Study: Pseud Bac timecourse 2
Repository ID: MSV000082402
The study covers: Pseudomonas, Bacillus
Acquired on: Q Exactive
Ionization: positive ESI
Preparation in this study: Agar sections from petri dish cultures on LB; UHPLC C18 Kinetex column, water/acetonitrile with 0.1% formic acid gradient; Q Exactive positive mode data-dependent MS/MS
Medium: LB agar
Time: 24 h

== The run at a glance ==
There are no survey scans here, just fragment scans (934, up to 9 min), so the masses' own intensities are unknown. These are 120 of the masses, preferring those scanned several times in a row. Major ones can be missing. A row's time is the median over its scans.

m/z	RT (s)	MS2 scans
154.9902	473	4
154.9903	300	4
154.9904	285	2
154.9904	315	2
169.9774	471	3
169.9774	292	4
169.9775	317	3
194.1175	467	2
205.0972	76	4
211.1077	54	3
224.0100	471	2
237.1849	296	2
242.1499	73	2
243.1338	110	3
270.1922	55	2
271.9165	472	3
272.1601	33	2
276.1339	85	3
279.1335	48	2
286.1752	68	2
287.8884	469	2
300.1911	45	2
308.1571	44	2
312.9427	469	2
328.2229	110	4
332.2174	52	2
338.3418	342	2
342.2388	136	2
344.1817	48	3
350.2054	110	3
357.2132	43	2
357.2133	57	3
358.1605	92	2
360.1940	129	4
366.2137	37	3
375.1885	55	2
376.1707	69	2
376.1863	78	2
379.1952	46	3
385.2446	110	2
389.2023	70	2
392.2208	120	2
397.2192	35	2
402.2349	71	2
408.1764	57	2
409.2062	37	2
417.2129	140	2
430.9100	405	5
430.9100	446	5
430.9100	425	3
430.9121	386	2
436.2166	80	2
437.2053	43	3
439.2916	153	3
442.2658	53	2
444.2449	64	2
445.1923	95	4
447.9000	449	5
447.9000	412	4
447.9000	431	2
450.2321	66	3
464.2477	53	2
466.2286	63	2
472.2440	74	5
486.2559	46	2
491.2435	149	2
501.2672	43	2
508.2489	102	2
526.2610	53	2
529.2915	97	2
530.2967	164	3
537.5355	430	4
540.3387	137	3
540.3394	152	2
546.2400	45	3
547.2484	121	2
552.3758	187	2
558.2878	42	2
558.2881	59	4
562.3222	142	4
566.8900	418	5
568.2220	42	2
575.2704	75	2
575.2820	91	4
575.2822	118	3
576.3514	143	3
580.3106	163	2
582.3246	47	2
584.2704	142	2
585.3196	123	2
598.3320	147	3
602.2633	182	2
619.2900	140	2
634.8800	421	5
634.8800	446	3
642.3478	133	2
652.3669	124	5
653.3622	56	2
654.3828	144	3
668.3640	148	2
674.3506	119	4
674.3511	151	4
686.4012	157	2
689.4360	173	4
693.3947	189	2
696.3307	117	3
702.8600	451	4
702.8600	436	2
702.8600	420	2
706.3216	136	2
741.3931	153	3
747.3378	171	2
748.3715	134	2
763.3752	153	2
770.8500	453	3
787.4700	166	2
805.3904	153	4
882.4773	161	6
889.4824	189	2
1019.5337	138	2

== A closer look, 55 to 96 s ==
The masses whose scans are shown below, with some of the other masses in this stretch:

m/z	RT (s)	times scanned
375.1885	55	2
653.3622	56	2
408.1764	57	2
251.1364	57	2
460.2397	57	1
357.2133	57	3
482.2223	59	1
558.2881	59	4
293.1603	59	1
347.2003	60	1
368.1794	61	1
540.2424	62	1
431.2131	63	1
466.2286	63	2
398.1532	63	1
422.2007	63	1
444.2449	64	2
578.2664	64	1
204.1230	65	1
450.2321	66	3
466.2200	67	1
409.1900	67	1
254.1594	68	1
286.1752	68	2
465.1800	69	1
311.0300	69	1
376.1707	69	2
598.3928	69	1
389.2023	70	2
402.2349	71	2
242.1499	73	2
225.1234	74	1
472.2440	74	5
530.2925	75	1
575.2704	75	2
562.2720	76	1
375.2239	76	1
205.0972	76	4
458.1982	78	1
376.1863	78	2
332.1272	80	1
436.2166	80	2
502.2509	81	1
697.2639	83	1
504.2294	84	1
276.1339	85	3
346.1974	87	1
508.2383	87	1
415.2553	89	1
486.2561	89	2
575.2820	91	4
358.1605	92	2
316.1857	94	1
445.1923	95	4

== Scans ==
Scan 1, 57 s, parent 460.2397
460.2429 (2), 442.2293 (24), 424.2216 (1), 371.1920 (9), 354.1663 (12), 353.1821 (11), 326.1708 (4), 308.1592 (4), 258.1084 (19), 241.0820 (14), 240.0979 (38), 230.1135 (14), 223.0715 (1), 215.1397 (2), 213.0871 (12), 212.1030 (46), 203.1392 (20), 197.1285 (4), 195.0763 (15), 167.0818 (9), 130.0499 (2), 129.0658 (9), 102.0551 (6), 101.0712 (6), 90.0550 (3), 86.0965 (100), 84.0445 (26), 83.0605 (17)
C19H34N5O8+; most likely C19H33N5O8 as [M+H]+. No structure assigned. (p = 0.99). Likely class: Polypeptides.
Peak assignments: 83.0605 C4H7N2+ | 84.0445 C4H6NO+ | 86.0965 C5H12N+ | 101.0712 C4H9N2O+ | 102.0551 C4H8NO2+ | 129.0658 C5H9N2O2+ | 167.0818 C8H11N2O2+ | 195.0763 C9H11N2O3+ | 197.1285 C10H17N2O2+ | 203.1392 C9H19N2O3+ | 212.1030 C9H14N3O3+ | 213.0871 C9H13N2O4+ | 230.1135 C9H16N3O4+ | 240.0979 C10H14N3O4+ | 241.0820 C10H13N2O5+ | 258.1084 C10H16N3O5+ | 308.1592 C15H22N3O4+ | 326.1708 C15H24N3O5+ | 353.1821 C16H25N4O5+ | 354.1663 C16H24N3O6+ | 371.1920 C16H27N4O6+ | 442.2293 C19H32N5O7+ | 460.2429 precursor

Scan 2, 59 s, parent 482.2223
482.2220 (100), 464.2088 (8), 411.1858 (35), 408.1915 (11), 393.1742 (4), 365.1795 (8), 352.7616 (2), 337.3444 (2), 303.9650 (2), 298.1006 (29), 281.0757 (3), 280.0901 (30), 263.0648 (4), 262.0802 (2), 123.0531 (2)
Elutes with scan 1, and together they fit one molecule, C19H33N5O8, as [M+H]+ there and [M+Na]+ here. So this ion is probably C19H33N5NaO8+.
Peak assignments: 123.0531 C4H8N2NaO+ | 262.0802 C10H13N3NaO4+ | 365.1795 C15H26N4NaO5+ | 393.1742 C16H26N4NaO6+ | 482.2220 precursor

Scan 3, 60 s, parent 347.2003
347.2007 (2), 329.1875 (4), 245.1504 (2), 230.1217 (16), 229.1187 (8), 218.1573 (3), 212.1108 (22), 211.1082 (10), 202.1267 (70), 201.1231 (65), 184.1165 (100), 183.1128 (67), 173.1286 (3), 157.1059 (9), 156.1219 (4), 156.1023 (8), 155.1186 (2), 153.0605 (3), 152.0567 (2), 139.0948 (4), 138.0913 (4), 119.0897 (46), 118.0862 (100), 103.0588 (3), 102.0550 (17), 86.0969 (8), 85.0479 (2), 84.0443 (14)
C15H28N3O6+; most likely C15H27N3O6 as [M+H]+. No structure assigned. What was isolated is the M+1 isotope of that ion. (p = 0.76)

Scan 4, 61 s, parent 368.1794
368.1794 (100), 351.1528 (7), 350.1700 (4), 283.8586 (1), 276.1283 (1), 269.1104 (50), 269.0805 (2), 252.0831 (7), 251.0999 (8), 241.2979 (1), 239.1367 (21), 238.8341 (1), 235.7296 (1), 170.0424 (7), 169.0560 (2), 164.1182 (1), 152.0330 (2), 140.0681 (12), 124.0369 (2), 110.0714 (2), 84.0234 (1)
C15H27N3NaO6+; most likely C15H27N3O6 as [M+Na]+. No structure assigned. (p = 1.00).
Peak assignments: 110.0714 C5H8N3+ | 124.0369 C4H7NNaO2+ | 140.0681 C5H11NNaO2+ | 170.0424 C5H9NNaO4+ | 239.1367 C10H20N2NaO3+ | 251.0999 C10H16N2NaO4+ | 252.0831 C10H15NNaO5+ | 269.1104 C10H18N2NaO5+ | 350.1700 C15H25N3NaO5+ | 351.1528 C15H24N2NaO6+ | 368.1794 precursor

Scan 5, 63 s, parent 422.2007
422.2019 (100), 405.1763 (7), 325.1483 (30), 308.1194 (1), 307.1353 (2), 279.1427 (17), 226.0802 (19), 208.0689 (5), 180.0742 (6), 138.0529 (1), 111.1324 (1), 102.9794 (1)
C17H29N5NaO6+; most likely C17H29N5O6 as [M+Na]+. No structure assigned. (p = 0.99). Likely class: Carboxylic acids and derivatives.
Ranked candidates for C17H29N5O6 [M+Na]+: 8% CC(C)C(NC(=O)C(CCC(N)=O)NC(=O)CN)C(=O)N1CCCC1C(=O)O | 5% CC(NC(=O)C(N)CC(N)=O)C(=O)NC(C(=O)N1CCCC1C(=O)O)C(C)C (in silico) | 3% CC(C)C(NC(=O)CNC(=O)C(N)CCC(N)=O)C(=O)N1CCCC1C(=O)O (in silico) | 84% not listed
Peak assignments: 102.9794 C4NaO2+ | 138.0529 C5H9NNaO2+ | 180.0742 C6H11N3NaO2+ | 208.0689 C7H11N3NaO3+ | 226.0802 C7H13N3NaO4+ | 279.1427 C11H20N4NaO3+ | 325.1483 C12H22N4NaO5+ | 405.1763 C17H26N4NaO6+ | 422.2019 precursor

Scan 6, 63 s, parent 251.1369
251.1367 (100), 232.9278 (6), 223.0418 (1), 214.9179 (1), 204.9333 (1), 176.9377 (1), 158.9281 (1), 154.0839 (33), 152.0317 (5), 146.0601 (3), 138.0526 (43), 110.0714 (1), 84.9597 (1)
Ion formula C11H20N2NaO3+; adduct and structure open. (p = 0.99). Likely class: Carboxylic acids and derivatives. Possibly formed in the source.
Peak assignments: 138.0526 C5H9NNaO2+ | 146.0601 C9H8NO+ | 152.0317 C5H7NNaO3+ | 154.0839 C6H13NNaO2+ | 251.1367 precursor

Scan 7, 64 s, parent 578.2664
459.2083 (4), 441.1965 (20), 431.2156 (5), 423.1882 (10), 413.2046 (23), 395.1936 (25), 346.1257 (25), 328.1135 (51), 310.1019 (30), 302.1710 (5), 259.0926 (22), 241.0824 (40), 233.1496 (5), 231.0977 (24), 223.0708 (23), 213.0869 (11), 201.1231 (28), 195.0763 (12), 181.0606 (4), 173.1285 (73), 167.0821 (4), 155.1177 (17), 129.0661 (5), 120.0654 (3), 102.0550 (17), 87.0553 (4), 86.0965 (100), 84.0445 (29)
C23H40N5O12+; most likely C23H39N5O12 as [M+H]+. No structure assigned. (p = 0.94). Likely class: Polypeptides.
Ranked candidates for C23H39N5O12 [M+H]+: 10% CCC(C)C(NC(=O)C(CO)NC(=O)C(CCC(=O)O)NC(=O)C(N)CCC(=O)O)C(=O)NC(C(=O)O)C(C)O (in silico) | 90% not listed
Peak assignments: 84.0445 C4H6NO+ | 86.0965 C5H12N+ | 102.0550 C4H8NO2+ | 129.0661 C5H9N2O2+ | 155.1177 C8H15N2O+ | 167.0821 C8H11N2O2+ | 173.1285 C8H17N2O2+ | 195.0763 C9H11N2O3+ | 201.1231 C9H17N2O3+ | 213.0869 C9H13N2O4+ | 223.0708 C10H11N2O4+ | 231.0977 C9H15N2O5+ | 233.1496 C10H21N2O4+ | 241.0824 C10H13N2O5+ | 259.0926 C10H15N2O6+ | 302.1710 C13H24N3O5+ | 310.1019 C13H16N3O6+ | 328.1135 C13H18N3O7+ | 395.1936 C18H27N4O6+ | 459.2083 C19H31N4O9+

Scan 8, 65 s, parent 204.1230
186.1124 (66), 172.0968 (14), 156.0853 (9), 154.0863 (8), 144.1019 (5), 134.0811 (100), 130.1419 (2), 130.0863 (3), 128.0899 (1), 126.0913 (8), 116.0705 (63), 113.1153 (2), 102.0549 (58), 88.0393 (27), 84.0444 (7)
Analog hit: 3-hydroxypentanoyl homoserine | CCC(O)CC(=O)NC(CCO)C(=O)O | [M+H]+ | delta -15.9949 | -O. Formula C9H17NO4, [M+H]+. Probably one oxygen fewer (a deoxy form); the site is not known. The formula is firmer than the structure.
Peak assignments: 84.0444 C4H6NO+ | 88.0393 C3H6NO2+ | 102.0549 C4H8NO2+ | 116.0705 C5H10NO2+ | 126.0913 C7H12NO+ | 130.0863 C6H12NO2+ | 134.0811 C5H12NO3+ | 144.1019 C7H14NO2+ | 154.0863 C8H12NO2+ | 172.0968 C8H14NO3+ | 186.1124 C9H16NO3+

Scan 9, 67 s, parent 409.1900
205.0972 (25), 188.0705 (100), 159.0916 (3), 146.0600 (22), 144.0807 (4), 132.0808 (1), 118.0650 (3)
Ion formula C22H25N4O4+; adduct and structure open. (p = 0.99). Likely class: Indoles and derivatives.
Peak assignments: 146.0600 C9H8NO+ | 188.0705 C11H10NO2+ | 205.0972 C11H13N2O2+

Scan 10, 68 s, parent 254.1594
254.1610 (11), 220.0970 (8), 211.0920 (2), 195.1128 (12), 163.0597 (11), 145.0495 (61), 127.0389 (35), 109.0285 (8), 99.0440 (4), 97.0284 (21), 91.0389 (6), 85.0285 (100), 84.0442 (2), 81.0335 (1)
C10H24NO6+; most likely C10H20O6 as [M+NH4]+. No structure assigned. (p = 0.99).
Ranked candidates for C10H20O6 [M+NH4]+: 29% Butyl-a-glucopyranoside, CCCCOC1OC(CO)C(O)C(O)C1O | 9% 2-butan-2-yloxy-6-(hydroxymethyl)oxane-3,4,5-triol, CCC(C)OC1OC(CO)C(O)C(O)C1O | 7% 2-(hydroxymethyl)-6-(2-methylpropoxy)oxane-3,4,5-triol, CC(C)COC1OC(CO)C(O)C(O)C1O | 3% n-butyl-beta-d-fructopyranoside, CCCCOC1(CO)OCC(O)C(O)C1O | 52% not listed
Peak assignments: 85.0285 C4H5O2+ | 91.0389 C3H7O3+ | 97.0284 C5H5O2+ | 99.0440 C5H7O2+ | 109.0285 C6H5O2+ | 127.0389 C6H7O3+ | 254.1610 precursor

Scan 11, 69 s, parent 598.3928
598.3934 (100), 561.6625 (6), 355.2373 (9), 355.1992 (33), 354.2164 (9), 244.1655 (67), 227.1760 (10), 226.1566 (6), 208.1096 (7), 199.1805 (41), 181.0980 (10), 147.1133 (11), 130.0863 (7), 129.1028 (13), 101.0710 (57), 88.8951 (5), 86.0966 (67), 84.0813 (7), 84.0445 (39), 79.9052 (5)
C28H52N7O7+; most likely C28H51N7O7 as [M+H]+. No structure assigned. (p = 1.00).
Peak assignments: 84.0445 C4H6NO+ | 84.0813 C5H10N+ | 86.0966 C5H12N+ | 101.0710 C4H9N2O+ | 129.1028 C6H13N2O+ | 130.0863 C6H12NO2+ | 147.1133 C6H15N2O2+ | 181.0980 C9H13N2O2+ | 199.1805 C11H23N2O+ | 227.1760 C12H23N2O2+ | 244.1655 C11H22N3O3+ | 354.2164 C18H30N2O5+• | 355.2373 C19H33NO5+• | 598.3934 precursor

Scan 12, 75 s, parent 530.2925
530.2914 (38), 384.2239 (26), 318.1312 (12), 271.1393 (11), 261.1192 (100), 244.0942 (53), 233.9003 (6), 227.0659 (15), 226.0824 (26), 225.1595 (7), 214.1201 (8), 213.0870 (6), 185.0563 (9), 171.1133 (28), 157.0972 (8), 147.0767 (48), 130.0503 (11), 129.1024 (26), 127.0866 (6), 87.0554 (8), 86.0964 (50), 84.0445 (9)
Tentatively CCC(C)C(N)C(=O)NCC(=O)NC(C(=O)NC(CC(N)=O)C(=O)NC(CCC(N)=O)C(=O)O)C(C)C or a related isomer (C22H39N7O8, [M+H]+). (p = 0.51). Likely class: Polypeptides.
Ranked candidates for C22H39N7O8 [M+H]+: 10% CCC(C)C(N)C(=O)NCC(=O)NC(C(=O)NC(CC(N)=O)C(=O)NC(CCC(N)=O)C(=O)O)C(C)C | 3% CC(C)CC(N)C(=O)NCC(=O)NC(C(=O)NC(CC(N)=O)C(=O)NC(CCC(N)=O)C(=O)O)C(C)C (in silico) | 87% not listed
Peak assignments: 84.0445 C4H6NO+ | 86.0964 C5H12N+ | 87.0554 C3H7N2O+ | 127.0866 C6H11N2O+ | 129.1024 C6H13N2O+ | 130.0503 C5H8NO3+ | 147.0767 C5H11N2O3+ | 157.0972 C7H13N2O2+ | 171.1133 C8H15N2O2+ | 213.0870 C9H13N2O4+ | 225.1595 C12H21N2O2+ | 227.0659 C9H11N2O5+ | 244.0942 C10H10N7O+ | 261.1192 C9H17N4O5+ | 384.2239 C17H30N5O5+ | 530.2914 precursor

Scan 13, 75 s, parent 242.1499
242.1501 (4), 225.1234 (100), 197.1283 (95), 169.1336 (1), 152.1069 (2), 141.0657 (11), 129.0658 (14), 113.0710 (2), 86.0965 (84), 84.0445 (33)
Ion formula C11H20N3O3+; adduct and structure open. (p = 1.00). Likely class: Carboxylic acids and derivatives.
Peak assignments: 84.0445 C4H6NO+ | 86.0965 C5H12N+ | 129.0658 C5H9N2O2+ | 141.0657 C6H9N2O2+ | 197.1283 C10H17N2O2+ | 225.1234 C11H17N2O3+ | 242.1501 precursor

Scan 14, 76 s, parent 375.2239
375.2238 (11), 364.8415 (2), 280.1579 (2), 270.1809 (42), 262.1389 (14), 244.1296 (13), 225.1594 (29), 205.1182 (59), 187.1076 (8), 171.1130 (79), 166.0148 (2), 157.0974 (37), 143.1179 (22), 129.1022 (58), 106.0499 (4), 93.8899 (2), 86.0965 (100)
C16H31N4O6+; most likely C16H30N4O6 as [M+H]+. No structure assigned. (p = 1.00). Likely class: Polypeptides.
Ranked candidates for C16H30N4O6 [M+H]+: 6% CCC(C)C(N)C(=O)NCC(=O)NC(C(=O)NC(CO)C(=O)O)C(C)C (in silico) | 5% CC(C)CC(N)C(=O)NCC(=O)NC(C(=O)NC(CO)C(=O)O)C(C)C (in silico) | 89% not listed
Peak assignments: 86.0965 C5H12N+ | 106.0499 C3H8NO3+ | 129.1022 C6H13N2O+ | 143.1179 C7H15N2O+ | 157.0974 C7H13N2O2+ | 171.1130 C8H15N2O2+ | 187.1076 C8H15N2O3+ | 205.1182 C8H17N2O4+ | 225.1594 C12H21N2O2+ | 244.1296 C10H18N3O4+ | 262.1389 C10H20N3O5+ | 270.1809 C13H24N3O3+ | 375.2238 precursor

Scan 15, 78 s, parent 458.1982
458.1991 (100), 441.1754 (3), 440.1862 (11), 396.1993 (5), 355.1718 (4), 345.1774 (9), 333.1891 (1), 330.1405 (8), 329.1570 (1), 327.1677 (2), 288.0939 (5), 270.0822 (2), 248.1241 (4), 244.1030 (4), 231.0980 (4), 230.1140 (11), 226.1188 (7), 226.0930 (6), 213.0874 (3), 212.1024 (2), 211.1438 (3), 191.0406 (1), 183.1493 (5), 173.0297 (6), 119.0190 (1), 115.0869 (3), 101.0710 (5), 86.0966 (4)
Formula C16H31N3O12 ([M+H]+), rings plus double bonds: 3. No structure assigned.
Peak assignments: 86.0966 C5H12N+ | 101.0710 C4H9N2O+ | 115.0869 C5H11N2O+ | 183.1493 C10H19N2O+ | 211.1438 C11H19N2O2+ | 212.1024 C9H14N3O3+ | 213.0874 C9H13N2O4+ | 226.0930 C7H16NO7+ | 226.1188 C10H16N3O3+ | 230.1140 C9H16N3O4+ | 231.0980 C9H15N2O5+ | 244.1030 C7H18NO8+ | 248.1241 C9H18N3O5+ | 270.0822 C8H16NO9+ | 288.0939 C8H18NO10+ | 329.1570 C11H25N2O9+ | 330.1405 C11H24NO10+ | 345.1774 C13H29O10+ | 355.1718 C13H27N2O9+ | 396.1993 C15H30N3O9+ | 440.1862 C16H30N3O11+ | 458.1991 precursor

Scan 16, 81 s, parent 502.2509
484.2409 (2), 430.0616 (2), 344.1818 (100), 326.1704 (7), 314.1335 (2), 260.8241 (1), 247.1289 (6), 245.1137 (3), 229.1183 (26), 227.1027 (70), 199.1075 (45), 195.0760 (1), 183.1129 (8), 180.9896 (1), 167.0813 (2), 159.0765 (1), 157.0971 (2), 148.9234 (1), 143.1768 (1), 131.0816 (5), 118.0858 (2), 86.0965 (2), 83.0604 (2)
C21H36N5O9+; most likely C21H35N5O9 as [M+H]+. No structure assigned. (p = 0.98).
Peak assignments: 131.0816 C5H11N2O2+ | 183.1129 C9H15N2O2+ | 199.1075 C9H15N2O3+ | 227.1027 C10H15N2O4+ | 229.1183 C10H17N2O4+ | 247.1289 C10H19N2O5+ | 326.1704 C15H24N3O5+ | 344.1818 C15H26N3O6+

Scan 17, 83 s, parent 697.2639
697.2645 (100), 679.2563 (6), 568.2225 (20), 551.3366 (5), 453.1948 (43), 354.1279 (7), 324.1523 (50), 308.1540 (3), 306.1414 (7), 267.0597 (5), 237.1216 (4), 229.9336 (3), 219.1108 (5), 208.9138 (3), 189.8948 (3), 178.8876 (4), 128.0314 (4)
C27H42N6NaO14+; most likely C27H42N6O14 as [M+Na]+. No structure assigned. (p = 0.95).
Peak assignments: 128.0314 C3H7NNaO3+ | 219.1108 C10H16N2NaO2+ | 237.1216 C10H18N2NaO3+ | 308.1540 C8H23N5NaO6+ | 568.2225 C22H35N5NaO11+ | 679.2563 C27H40N6NaO13+ | 697.2645 precursor

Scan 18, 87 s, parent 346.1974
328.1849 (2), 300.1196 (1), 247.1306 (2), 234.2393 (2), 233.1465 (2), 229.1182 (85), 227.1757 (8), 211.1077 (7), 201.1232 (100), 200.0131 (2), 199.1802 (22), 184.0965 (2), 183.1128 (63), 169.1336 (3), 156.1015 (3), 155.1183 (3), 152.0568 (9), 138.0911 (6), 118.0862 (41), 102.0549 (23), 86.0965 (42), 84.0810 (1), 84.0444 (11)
C15H28N3O6+; most likely C15H27N3O6 as [M+H]+. No structure assigned. (p = 0.99). Likely class: Polypeptides.
Ranked candidates for C15H27N3O6 [M+H]+: 45% Glu-Val-Val, CC(C)C(NC(=O)C(NC(=O)C(N)CCC(=O)O)C(C)C)C(=O)O | 4% Val-Glu-Val, CC(C)C(N)C(=O)NC(CCC(=O)O)C(=O)NC(C(=O)O)C(C)C | 3% Leu-Asp-Val, CC(C)CC(N)C(=O)NC(CC(=O)O)C(=O)NC(C(=O)O)C(C)C | 48% not listed
Peak assignments: 84.0444 C4H6NO+ | 86.0965 C5H12N+ | 102.0549 C4H8NO2+ | 118.0862 C5H12NO2+ | 138.0911 C8H12NO+ | 183.1128 C9H15N2O2+ | 199.1802 C11H23N2O+ | 201.1232 C9H17N2O3+ | 211.1077 C10H15N2O3+ | 227.1757 C12H23N2O2+ | 229.1182 C10H17N2O4+

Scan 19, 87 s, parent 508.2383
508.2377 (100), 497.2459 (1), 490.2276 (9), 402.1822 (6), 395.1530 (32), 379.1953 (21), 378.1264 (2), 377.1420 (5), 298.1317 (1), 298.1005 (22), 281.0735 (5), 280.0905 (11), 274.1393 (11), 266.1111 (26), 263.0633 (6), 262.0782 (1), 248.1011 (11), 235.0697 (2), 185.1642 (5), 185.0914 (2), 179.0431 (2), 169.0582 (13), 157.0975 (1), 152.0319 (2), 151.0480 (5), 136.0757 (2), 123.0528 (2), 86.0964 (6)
C21H35N5NaO8+; most likely C21H35N5O8 as [M+Na]+. No structure assigned. (p = 0.94).
Peak assignments: 86.0964 C5H12N+ | 123.0528 C4H8N2NaO+ | 136.0757 C8H10NO+ | 151.0480 C5H8N2NaO2+ | 152.0319 C5H7NNaO3+ | 157.0975 C7H13N2O2+ | 169.0582 C5H10N2NaO3+ | 179.0431 C6H8N2NaO3+ | 185.0914 C8H13N2O3+ | 185.1642 C10H21N2O+ | 235.0697 C9H12N2NaO4+ | 248.1011 C10H15N3NaO3+ | 262.0782 C7H12N5O6+ | 266.1111 C10H17N3NaO4+ | 274.1393 C11H20N3O5+ | 280.0905 C10H15N3NaO5+ | 377.1420 C15H22N4NaO6+ | 378.1264 C15H21N3NaO7+ | 379.1953 C16H28N4NaO5+ | 395.1530 C15H24N4NaO7+ | 490.2276 C21H33N5NaO7+ | 508.2377 precursor

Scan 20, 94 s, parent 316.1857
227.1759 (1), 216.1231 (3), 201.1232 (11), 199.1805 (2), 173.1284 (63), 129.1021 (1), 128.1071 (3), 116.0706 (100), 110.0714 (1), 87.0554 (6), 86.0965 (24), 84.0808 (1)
C14H26N3O5+; most likely C14H25N3O5 as [M+H]+. No structure assigned. (p = 0.99). Likely class: Carboxylic acids and derivatives.
Ranked candidates for C14H25N3O5 [M+H]+: 22% Ser-Ile-Pro, CCC(C)C(NC(=O)C(N)CO)C(=O)N1CCCC1C(=O)O | 17% Ser-Leu-Pro, CC(C)CC(NC(=O)C(N)CO)C(=O)N1CCCC1C(=O)O | 61% not listed
Peak assignments: 86.0965 C5H12N+ | 87.0554 C3H7N2O+ | 116.0706 C5H10NO2+ | 173.1284 C8H17N2O2+ | 201.1232 C9H17N2O3+

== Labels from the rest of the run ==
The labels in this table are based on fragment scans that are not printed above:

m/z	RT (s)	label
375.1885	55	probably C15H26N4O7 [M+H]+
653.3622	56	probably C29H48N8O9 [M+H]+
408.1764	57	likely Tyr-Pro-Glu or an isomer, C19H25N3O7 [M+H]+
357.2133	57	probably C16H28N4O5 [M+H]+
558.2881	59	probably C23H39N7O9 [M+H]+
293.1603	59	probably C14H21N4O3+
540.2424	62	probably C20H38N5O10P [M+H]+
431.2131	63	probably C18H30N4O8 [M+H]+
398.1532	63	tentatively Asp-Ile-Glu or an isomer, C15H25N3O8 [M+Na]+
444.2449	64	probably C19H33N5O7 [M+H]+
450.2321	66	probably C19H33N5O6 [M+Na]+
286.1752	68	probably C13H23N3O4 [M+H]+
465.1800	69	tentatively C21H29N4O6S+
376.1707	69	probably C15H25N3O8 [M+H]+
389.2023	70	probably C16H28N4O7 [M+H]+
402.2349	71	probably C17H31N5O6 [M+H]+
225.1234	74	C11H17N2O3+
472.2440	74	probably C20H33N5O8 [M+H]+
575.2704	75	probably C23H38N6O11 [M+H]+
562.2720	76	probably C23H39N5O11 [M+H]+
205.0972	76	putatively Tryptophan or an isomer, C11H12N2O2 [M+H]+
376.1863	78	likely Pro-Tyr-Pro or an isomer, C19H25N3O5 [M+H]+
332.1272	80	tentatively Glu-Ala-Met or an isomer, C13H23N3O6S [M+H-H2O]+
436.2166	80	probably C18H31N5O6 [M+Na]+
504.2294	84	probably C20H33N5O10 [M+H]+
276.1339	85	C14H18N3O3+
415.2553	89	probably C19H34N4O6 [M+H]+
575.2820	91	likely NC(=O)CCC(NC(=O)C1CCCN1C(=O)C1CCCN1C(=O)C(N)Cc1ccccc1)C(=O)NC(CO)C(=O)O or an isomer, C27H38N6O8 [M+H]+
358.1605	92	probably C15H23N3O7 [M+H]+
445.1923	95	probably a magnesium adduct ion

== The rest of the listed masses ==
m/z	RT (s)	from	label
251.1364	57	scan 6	C11H20N2NaO3+
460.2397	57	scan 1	probably C19H33N5O8 [M+H]+
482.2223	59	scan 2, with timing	probably [M+Na]+ of the molecule that gives 460.2397 (C19H33N5O8)
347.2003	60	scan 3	perhaps an isotope peak of C15H28N3O6+
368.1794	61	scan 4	probably C15H27N3O6 [M+Na]+
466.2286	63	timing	probably [M+Na]+ of the molecule that gives 444.2449 (C19H33N5O7)
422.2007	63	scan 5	probably C17H29N5O6 [M+Na]+
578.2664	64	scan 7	probably C23H39N5O12 [M+H]+
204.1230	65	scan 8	probably C9H17NO4 [M+H]+
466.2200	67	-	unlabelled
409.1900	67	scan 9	C22H25N4O4+
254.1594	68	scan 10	probably C10H20O6 [M+NH4]+
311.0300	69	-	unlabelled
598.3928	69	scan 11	probably C28H51N7O7 [M+H]+
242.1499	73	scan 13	C11H20N3O3+
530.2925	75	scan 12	tentatively CCC(C)C(N)C(=O)NCC(=O)NC(C(=O)NC(CC(N)=O)C(=O)NC(CCC(N)=O)C(=O)O)C(C)C or an isomer, C22H39N7O8 [M+H]+
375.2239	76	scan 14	probably C16H30N4O6 [M+H]+
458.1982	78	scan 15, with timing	probably C16H31N3O12 [M+H]+, though it may just be [M+2Na-H]+ of the molecule that gives 436.2166 (C18H31N5O6)
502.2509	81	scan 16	probably C21H35N5O9 [M+H]+
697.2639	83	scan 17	probably C27H42N6O14 [M+Na]+
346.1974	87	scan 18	probably C15H27N3O6 [M+H]+
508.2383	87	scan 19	probably C21H35N5O8 [M+Na]+
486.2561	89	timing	probably [M+H]+ of the molecule that gives 508.2383 (C21H35N5O8)
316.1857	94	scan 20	probably C14H25N3O5 [M+H]+

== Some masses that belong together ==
- At 57 s, 2 masses probably come from one molecule, C19H33N5O8: 460.2397 [M+H]+ and 482.2223 [M+Na]+.
- At 64 s, 2 masses probably come from one molecule, C19H33N5O7: 444.2449 [M+H]+ and 466.2286 [M+Na]+.
- At 87 s, 2 masses probably come from one molecule, C21H35N5O8: 508.2383 [M+Na]+ and 486.2561 [M+H]+.